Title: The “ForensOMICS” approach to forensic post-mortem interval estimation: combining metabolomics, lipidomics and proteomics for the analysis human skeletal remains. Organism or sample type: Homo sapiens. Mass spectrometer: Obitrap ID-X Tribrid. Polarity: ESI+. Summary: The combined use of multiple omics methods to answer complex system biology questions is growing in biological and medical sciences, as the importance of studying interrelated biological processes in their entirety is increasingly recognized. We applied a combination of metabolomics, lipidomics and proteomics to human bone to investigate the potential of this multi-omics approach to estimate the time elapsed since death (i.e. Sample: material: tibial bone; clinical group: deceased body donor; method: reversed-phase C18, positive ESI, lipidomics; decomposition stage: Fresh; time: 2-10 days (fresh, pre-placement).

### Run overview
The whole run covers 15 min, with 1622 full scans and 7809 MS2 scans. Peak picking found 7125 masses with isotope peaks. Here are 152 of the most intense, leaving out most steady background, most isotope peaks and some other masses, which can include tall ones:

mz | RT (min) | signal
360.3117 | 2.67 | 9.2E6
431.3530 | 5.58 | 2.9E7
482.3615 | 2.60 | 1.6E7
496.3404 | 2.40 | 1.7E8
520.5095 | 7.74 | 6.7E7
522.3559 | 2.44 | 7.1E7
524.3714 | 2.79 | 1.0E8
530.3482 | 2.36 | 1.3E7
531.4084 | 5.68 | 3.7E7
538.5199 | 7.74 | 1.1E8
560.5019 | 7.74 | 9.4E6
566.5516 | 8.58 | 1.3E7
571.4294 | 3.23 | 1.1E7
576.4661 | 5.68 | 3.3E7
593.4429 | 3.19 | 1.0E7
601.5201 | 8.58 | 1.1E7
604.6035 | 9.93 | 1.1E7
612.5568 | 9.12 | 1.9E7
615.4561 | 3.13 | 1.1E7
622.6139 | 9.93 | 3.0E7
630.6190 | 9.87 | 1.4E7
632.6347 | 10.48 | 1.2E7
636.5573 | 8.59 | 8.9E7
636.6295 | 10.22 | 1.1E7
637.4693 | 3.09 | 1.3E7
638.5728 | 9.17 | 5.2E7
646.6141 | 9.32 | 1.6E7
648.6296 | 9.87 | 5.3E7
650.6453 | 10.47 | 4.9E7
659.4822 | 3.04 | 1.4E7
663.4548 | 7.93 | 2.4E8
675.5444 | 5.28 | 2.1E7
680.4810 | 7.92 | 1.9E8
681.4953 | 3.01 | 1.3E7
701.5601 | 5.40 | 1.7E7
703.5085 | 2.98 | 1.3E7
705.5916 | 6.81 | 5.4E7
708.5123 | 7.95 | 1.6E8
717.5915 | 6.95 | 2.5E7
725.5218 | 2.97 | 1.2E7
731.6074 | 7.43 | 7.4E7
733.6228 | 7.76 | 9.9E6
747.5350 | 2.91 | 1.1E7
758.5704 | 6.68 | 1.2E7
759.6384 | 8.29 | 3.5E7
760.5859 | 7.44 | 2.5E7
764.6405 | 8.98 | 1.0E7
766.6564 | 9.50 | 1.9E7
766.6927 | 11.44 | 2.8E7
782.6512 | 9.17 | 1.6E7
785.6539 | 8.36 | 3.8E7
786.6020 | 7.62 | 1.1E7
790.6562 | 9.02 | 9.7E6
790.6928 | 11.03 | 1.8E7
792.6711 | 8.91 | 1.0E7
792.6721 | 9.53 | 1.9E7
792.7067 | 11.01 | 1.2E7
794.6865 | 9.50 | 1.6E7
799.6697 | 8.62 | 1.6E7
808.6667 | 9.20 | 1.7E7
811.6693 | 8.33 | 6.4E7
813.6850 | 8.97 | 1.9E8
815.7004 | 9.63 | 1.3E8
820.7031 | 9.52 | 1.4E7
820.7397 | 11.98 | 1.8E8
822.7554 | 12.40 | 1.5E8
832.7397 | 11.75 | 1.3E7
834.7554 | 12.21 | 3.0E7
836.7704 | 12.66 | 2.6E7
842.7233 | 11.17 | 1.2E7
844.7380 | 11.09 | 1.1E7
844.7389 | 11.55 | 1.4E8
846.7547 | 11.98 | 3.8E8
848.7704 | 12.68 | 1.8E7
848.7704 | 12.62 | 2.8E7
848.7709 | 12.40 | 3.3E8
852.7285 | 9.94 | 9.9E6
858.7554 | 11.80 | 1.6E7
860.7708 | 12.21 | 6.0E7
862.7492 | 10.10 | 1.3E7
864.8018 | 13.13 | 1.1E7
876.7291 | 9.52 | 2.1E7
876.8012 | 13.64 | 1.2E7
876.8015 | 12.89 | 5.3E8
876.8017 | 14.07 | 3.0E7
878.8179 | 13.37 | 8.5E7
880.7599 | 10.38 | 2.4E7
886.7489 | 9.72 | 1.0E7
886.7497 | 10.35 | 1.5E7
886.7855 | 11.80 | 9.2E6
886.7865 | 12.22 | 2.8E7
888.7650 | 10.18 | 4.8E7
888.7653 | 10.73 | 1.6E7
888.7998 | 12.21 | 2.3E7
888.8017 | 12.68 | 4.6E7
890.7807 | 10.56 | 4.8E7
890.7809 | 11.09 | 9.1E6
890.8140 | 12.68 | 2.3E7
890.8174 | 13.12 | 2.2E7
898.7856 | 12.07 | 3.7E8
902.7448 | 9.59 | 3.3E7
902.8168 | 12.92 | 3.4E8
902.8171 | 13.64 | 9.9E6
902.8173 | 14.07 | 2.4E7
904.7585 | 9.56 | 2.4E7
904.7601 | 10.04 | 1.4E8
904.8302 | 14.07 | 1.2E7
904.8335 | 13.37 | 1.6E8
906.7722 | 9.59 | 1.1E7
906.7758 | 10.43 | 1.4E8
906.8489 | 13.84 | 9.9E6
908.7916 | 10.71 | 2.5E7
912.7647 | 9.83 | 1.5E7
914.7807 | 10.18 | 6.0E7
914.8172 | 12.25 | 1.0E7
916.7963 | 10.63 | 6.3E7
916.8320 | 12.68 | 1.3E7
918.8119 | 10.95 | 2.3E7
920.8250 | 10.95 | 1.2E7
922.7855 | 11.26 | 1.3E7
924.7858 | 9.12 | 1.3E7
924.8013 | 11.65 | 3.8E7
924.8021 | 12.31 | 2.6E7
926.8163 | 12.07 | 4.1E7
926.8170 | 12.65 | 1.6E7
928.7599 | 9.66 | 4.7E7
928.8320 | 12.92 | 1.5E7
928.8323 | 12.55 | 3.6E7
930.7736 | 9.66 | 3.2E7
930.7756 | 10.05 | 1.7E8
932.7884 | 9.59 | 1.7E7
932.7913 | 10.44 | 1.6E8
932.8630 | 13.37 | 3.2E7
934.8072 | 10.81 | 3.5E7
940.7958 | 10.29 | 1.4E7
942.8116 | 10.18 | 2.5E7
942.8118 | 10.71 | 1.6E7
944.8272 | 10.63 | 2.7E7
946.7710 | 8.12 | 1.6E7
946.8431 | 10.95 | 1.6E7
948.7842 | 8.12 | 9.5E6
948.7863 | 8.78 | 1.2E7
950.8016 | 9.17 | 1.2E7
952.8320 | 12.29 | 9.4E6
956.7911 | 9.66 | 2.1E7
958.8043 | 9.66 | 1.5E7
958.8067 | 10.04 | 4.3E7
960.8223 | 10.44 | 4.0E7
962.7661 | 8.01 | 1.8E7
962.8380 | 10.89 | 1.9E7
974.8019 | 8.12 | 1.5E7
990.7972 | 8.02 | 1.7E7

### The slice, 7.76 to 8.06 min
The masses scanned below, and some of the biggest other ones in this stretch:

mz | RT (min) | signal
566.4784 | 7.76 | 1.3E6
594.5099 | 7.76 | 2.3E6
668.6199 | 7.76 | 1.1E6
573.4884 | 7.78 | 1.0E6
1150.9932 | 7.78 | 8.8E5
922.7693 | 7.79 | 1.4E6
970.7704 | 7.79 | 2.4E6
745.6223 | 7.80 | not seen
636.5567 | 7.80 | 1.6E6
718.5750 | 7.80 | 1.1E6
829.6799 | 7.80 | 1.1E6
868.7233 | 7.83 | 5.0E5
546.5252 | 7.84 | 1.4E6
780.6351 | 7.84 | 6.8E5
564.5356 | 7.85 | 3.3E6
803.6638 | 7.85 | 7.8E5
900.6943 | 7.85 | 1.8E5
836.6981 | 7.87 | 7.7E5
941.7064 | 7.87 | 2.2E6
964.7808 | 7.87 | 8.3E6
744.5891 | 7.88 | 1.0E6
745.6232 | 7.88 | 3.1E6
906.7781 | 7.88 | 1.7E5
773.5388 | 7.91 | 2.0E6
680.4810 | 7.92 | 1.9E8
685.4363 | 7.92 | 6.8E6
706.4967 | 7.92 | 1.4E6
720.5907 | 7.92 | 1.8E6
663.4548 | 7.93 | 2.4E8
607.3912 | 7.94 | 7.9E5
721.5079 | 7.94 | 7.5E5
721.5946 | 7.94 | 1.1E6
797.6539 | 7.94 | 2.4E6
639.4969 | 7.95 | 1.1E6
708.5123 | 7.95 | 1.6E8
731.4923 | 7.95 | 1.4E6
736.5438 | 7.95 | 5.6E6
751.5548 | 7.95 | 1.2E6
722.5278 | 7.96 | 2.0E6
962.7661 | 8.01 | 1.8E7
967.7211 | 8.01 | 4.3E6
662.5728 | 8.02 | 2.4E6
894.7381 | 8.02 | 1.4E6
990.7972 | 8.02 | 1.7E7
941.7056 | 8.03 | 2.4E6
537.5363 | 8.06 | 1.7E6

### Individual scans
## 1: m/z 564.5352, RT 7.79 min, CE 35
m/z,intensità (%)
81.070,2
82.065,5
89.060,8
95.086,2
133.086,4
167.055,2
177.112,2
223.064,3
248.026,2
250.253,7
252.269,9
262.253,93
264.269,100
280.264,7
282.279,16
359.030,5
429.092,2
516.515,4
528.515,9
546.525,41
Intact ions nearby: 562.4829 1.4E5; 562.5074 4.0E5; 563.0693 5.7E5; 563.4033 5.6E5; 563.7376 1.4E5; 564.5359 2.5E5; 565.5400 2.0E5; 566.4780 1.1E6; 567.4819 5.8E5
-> ceramide; Cer 36:2;O2; C36H69NO3; [M+H]+.
Assigned peaks: 82.065: C5H8N+; 250.253: C17H32N+; 252.269: C17H34N+; 262.253: C18H32N+; 264.269: C18H34N+; 280.264: C18H34NO+; 282.279: C18H36NO+; 516.515: C35H66NO+ loss of CH4O2; 528.515: C36H66NO+ loss of 2 H2O; 546.525: C36H68NO2+ loss of H2O

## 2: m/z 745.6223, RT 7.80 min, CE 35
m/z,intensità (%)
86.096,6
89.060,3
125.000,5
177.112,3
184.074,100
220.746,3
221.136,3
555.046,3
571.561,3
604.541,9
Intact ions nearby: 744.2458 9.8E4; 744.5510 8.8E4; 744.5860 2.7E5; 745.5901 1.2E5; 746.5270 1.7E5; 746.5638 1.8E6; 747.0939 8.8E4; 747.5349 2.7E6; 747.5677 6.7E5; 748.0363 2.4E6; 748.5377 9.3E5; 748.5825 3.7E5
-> Level 3: SM 37:1;O2 | C42H85N2O6P | [M+H]+. Only the total of carbons and double bonds is known.
Assigned peaks: 86.096: C5H12N+; 125.000: C2H6O4P+; 184.074: C5H15NO4P+; 604.541: C35H75NO4P+ loss of C7H11NO2

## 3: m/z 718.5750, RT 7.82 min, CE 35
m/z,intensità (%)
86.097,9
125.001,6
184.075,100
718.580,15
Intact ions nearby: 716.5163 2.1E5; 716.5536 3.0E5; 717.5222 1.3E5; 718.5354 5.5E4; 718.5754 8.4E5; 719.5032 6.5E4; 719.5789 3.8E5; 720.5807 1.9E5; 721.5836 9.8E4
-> Ion C40H81NO7P+, likely [M+H]+ of C40H80NO7P; structure open. A better scan would help confirm this.
Assigned peaks: 86.097: C5H12N+; 125.001: C2H6O4P+; 718.580: C40H81NO7P+ precursor

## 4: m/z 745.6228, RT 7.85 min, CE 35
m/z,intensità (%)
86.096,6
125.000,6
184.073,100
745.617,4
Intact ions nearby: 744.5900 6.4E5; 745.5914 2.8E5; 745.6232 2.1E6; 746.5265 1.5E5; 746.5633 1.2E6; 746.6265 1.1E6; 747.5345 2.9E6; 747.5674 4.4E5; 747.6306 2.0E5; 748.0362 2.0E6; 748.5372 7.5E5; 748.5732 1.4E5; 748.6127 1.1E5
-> SM 37:1;O2, C42H85N2O6P, [M+H]+; sphingomyelin by its class-specific fragments.
Assigned peaks: 86.096: C5H12N+; 125.000: C2H6O4P+; 184.073: C5H15NO4P+; 745.617: C42H86N2O6P+ precursor

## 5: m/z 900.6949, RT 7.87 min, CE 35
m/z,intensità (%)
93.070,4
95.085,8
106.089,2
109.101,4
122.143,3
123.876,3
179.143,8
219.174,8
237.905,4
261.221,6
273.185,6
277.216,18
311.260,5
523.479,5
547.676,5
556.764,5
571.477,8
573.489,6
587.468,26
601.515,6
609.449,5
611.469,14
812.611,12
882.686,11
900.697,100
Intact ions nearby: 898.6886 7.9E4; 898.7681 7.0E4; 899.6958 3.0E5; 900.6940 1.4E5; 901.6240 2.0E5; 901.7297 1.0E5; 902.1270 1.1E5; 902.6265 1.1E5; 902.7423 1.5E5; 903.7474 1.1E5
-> Fragments with one fitting formula: 109.101 C8H13+, 95.085 C7H11+, 93.070 C7H9+.

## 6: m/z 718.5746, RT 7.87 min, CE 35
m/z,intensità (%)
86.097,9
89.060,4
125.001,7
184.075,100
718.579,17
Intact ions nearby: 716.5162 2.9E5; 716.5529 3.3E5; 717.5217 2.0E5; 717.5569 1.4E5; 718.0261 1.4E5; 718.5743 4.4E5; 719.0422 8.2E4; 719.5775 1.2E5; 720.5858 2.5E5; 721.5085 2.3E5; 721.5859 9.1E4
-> Lipid: PC O-32:1 (C40H80NO7P, [M+H]+).
Assigned peaks: 86.097: C5H12N+; 184.075: C12H10NO+; 718.579: C40H81NO7P+ precursor

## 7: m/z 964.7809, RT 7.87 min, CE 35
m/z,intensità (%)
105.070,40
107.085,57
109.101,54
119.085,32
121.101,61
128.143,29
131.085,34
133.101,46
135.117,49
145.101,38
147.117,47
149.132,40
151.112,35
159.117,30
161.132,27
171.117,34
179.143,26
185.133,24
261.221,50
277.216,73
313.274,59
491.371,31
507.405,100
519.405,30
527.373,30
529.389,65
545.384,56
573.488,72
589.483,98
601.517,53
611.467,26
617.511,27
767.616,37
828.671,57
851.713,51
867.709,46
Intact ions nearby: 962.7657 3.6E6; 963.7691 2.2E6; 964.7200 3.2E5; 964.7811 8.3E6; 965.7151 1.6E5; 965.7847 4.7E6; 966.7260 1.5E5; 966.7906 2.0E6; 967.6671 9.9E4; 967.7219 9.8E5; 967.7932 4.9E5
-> Ion formula probably C57H106NO10+. Another ion of the same compound would help confirm this.
Assigned peaks: 105.070: C8H9+; 107.085: C8H11+; 109.101: C8H13+; 119.085: C9H11+; 121.101: C9H13+; 128.143: C8H18N+; 131.085: C10H11+; 133.101: C10H13+; 135.117: C10H15+; 145.101: C11H13+; 147.117: C11H15+; 149.132: C11H17+; 151.112: C10H15O+; 159.117: C12H15+; 161.132: C12H17+; 171.117: C13H15+; 179.143: C12H19O+; 185.133: C14H17+; 261.221: C18H29O+; 277.216: C18H29O2+; 313.274: C19H37O3+; 491.371: C30H51O5+; 507.405: C31H55O5+; 519.405: C32H55O5+; 573.488: C37H65O4+; 589.483: C37H65O5+; 601.517: C39H69O4+; 617.511: C39H69O5+; 851.713: C55H95O6+; 867.709: C55H95O7+

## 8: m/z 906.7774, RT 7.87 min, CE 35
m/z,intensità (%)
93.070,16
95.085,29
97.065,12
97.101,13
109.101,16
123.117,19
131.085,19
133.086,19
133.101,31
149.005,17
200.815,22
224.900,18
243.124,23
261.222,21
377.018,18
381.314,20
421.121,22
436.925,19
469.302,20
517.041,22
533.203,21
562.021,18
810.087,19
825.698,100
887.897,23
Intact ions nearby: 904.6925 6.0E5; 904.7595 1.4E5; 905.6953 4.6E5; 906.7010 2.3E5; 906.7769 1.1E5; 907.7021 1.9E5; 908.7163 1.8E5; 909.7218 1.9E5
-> Ion formula probably C55H104NO8+. The spectrum may be mixed.
Assigned peaks: 93.070: C7H9+; 95.085: C7H11+; 97.065: C6H9O+; 97.101: C7H13+; 109.101: C8H13+; 123.117: C9H15+; 131.085: C10H11+; 133.101: C10H13+; 261.222: C18H29O+; 381.314: C27H41O+; 469.302: C25H43NO7+•; 825.698: C53H93O6+

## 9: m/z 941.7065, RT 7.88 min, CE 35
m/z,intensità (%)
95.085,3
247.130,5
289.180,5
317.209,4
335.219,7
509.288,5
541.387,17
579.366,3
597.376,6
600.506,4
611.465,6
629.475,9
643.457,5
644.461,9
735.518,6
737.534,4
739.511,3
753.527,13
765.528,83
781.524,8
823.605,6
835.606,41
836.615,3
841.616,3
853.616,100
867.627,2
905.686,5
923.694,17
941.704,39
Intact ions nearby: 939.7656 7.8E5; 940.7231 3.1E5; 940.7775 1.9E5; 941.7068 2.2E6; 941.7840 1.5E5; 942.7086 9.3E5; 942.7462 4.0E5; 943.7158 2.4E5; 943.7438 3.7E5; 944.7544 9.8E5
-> Ion formula probably C55H98NaO10+. This spectrum alone may not be enough to confirm it.
Assigned peaks: 247.130: C13H20NaO3+; 289.180: C18H25O3+; 317.209: C18H30NaO3+; 335.219: C18H32NaO4+; 597.376: C34H54NaO7+; 737.534: C44H74NaO7+; 753.527: C44H74NaO8+ loss of C11H24O2; 823.605: C49H84NaO8+ loss of C6H14O2; 853.616: C50H86NaO9+ loss of C5H12O; 923.694: C55H96NaO9+ loss of H2O; 941.704: C55H98NaO10+ precursor

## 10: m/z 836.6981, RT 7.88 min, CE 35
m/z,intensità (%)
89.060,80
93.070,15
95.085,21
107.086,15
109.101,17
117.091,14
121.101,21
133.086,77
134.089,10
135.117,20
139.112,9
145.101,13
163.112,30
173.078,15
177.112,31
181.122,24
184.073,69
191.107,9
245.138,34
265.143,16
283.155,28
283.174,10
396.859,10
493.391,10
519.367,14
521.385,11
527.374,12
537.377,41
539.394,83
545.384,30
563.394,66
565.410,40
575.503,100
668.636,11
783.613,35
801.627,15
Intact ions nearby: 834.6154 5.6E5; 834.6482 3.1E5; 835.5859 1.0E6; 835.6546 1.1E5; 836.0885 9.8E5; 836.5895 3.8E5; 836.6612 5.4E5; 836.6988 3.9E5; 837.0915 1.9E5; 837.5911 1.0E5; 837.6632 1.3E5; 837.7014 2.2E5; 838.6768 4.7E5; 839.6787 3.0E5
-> Fragments with one fitting formula: 163.112 C11H15O+, 145.101 C11H13+, 139.112 C9H15O+, 135.117 C10H15+, 133.086 C6H13O3+, 121.101 C9H13+, 117.091 C6H13O2+, 109.101 C8H13+, 107.086 C8H11+, 95.085 C7H11+, 93.070 C7H9+, 89.060 C4H9O2+. The spectrum may be mixed.

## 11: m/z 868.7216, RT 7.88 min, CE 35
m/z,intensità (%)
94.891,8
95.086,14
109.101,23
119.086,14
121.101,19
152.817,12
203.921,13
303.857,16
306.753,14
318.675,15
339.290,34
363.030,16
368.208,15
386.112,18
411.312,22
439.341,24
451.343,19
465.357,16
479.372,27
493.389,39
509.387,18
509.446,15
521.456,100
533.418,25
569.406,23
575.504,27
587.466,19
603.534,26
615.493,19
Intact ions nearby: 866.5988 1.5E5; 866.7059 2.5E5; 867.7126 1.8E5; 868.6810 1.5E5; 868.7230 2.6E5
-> Fragments with one fitting formula: 121.101 C9H13+, 119.086 C9H11+, 109.101 C8H13+, 95.086 C7H11+.

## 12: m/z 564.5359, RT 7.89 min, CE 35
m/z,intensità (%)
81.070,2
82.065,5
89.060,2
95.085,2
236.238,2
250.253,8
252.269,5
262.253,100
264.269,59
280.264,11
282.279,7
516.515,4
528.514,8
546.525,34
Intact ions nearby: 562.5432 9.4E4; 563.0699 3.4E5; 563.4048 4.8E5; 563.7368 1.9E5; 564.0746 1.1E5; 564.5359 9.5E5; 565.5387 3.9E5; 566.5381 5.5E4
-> Fragments are those of a ceramide. Mass fits Cer 36:2;O2, C36H69NO3, as [M+H]+. Sum composition; the individual chains are not resolved.
Assigned peaks: 82.065: C5H8N+; 250.253: C17H32N+; 252.269: C17H34N+; 262.253: C18H32N+; 264.269: C18H34N+; 280.264: C18H34NO+; 282.279: C18H36NO+; 516.515: C35H66NO+ loss of CH4O2; 528.514: C36H66NO+ loss of 2 H2O; 546.525: C36H68NO2+ loss of H2O

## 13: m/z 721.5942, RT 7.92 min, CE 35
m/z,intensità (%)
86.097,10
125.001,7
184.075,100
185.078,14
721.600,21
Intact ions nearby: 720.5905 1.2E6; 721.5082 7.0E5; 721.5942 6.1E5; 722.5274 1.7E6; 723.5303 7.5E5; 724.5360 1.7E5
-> The ion is C40H83NO7P+. Likely class: Glycerophospholipids. The selected precursor is its M+1 isotope peak. The spectrum may be mixed.

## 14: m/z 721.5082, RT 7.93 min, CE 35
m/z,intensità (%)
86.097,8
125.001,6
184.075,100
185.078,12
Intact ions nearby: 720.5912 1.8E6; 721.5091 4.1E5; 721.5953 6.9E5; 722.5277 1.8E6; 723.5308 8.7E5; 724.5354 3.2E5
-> Ion formula probably C44H70N2O4P+. Another ion of the same compound would help confirm this. The spectrum may be mixed.
Assigned peaks: 86.097: C5H12N+; 125.001: C2H6O4P+; 184.075: C12H10NO+

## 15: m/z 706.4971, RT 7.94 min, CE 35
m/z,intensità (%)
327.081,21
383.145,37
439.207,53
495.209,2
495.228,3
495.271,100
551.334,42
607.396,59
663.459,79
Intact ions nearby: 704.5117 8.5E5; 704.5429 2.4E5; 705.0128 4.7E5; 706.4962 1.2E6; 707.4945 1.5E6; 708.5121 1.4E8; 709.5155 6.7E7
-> No confident match or formula.

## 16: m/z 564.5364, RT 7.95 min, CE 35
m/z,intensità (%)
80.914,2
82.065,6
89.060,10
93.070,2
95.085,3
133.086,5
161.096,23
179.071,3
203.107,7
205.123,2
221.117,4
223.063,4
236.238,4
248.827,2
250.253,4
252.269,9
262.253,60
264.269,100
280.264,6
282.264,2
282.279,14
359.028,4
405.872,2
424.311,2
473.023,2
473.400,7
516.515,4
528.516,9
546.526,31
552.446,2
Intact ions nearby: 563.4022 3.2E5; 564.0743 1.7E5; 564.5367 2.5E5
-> ceramide; Cer 36:2;O2; C36H69NO3; [M+H]+. Sum composition; the individual chains are not resolved.
Assigned peaks: 82.065: C5H8N+; 161.096: C11H13O+; 236.238: C16H30N+; 250.253: C17H32N+; 252.269: C17H34N+; 262.253: C18H32N+; 264.269: C18H34N+; 280.264: C18H34NO+; 282.279: C18H36NO+; 528.516: C36H66NO+ loss of 2 H2O; 546.526: C36H68NO2+ loss of H2O

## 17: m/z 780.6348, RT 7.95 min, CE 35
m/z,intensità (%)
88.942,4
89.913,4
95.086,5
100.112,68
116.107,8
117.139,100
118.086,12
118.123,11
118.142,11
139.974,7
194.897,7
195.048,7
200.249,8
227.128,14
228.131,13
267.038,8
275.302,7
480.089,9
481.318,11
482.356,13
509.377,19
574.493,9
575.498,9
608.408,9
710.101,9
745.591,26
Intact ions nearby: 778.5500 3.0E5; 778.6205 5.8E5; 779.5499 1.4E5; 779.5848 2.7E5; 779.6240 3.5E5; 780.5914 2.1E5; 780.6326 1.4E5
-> Fragments with one fitting formula: 118.123 C6H16NO+, 118.086 C5H12NO2+, 117.139 C6H17N2+, 116.107 C6H14NO+, 100.112 C6H14N+, 95.086 C7H11+. The spectrum may be mixed.

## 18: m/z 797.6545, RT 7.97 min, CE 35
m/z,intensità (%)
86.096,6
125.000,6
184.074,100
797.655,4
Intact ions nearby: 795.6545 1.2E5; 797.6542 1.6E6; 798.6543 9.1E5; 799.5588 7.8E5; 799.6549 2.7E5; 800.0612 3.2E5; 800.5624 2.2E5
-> [M+H]+ of SM 41:3;O2, C46H89N2O6P.
Assigned peaks: 86.096: C5H12N+; 125.000: C2H6O4P+; 184.074: C5H15NO4P+; 797.655: C46H90N2O6P+ precursor

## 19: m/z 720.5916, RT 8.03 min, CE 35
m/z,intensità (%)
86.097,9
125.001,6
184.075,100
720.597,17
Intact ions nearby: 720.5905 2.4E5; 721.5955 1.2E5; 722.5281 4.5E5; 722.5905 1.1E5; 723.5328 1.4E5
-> Probably PC O-32:0, C40H82NO7P, as [M+H]+.
Assigned peaks: 86.097: C5H12N+; 125.001: C2H6O4P+; 184.075: C12H10NO+; 720.597: C40H83NO7P+ precursor

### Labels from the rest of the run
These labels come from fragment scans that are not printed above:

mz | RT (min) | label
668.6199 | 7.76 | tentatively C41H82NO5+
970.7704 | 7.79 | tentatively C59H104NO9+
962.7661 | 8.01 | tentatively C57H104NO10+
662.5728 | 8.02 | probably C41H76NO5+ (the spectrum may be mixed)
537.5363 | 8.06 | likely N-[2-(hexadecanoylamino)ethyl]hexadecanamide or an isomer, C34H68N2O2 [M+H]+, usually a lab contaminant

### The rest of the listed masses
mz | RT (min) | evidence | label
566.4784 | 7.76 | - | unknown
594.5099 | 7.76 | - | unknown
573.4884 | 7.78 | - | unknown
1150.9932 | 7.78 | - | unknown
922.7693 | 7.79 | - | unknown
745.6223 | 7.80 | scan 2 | SM 37:1;O2, C42H85N2O6P [M+H]+ (not in the survey scan, so doubtful)
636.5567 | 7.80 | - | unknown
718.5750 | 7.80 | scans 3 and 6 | PC O-32:1, C40H80NO7P [M+H]+
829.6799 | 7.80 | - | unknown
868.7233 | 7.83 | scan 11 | unknown
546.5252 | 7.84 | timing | probably [M+H-H2O]+ of the molecule that gives 564.5356 (Cer 36:2;O2)
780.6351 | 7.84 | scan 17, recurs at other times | unknown (perhaps background, or a peak's tail)
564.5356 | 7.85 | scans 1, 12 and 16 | Cer 36:2;O2, C36H69NO3 [M+H]+
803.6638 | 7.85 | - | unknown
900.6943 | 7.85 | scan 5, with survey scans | probably an isotope peak of 899.6960
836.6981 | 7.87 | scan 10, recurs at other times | unknown (perhaps background, or a peak's tail)
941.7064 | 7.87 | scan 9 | tentatively C55H98NaO10+
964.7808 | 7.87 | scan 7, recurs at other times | tentatively C57H106NO10+ (perhaps background, or a peak's tail)
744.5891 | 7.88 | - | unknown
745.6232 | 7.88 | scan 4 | SM 37:1;O2, C42H85N2O6P [M+H]+
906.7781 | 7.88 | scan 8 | tentatively C55H104NO8+ (the spectrum may be mixed)
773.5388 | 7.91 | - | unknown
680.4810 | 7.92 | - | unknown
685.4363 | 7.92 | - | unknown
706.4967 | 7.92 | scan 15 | unknown
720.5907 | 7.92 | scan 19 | likely PC O-32:0, C40H82NO7P [M+H]+
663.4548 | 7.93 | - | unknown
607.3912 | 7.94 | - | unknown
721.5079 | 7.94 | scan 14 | tentatively C44H70N2O4P+ (the spectrum may be mixed)
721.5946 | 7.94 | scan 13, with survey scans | probably an isotope peak of 720.5907
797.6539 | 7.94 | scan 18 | SM 41:3;O2, C46H89N2O6P [M+H]+
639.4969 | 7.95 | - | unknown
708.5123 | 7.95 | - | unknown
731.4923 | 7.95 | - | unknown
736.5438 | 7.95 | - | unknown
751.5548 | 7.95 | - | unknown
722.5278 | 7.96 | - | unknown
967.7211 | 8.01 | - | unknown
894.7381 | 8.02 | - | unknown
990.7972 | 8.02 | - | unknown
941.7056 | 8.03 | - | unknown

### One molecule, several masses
- At 7.85 min, 2 masses probably come from one molecule, Cer 36:2;O2 (C36H69NO3): 564.5356 [M+H]+ and 546.5252 [M+H-H2O]+.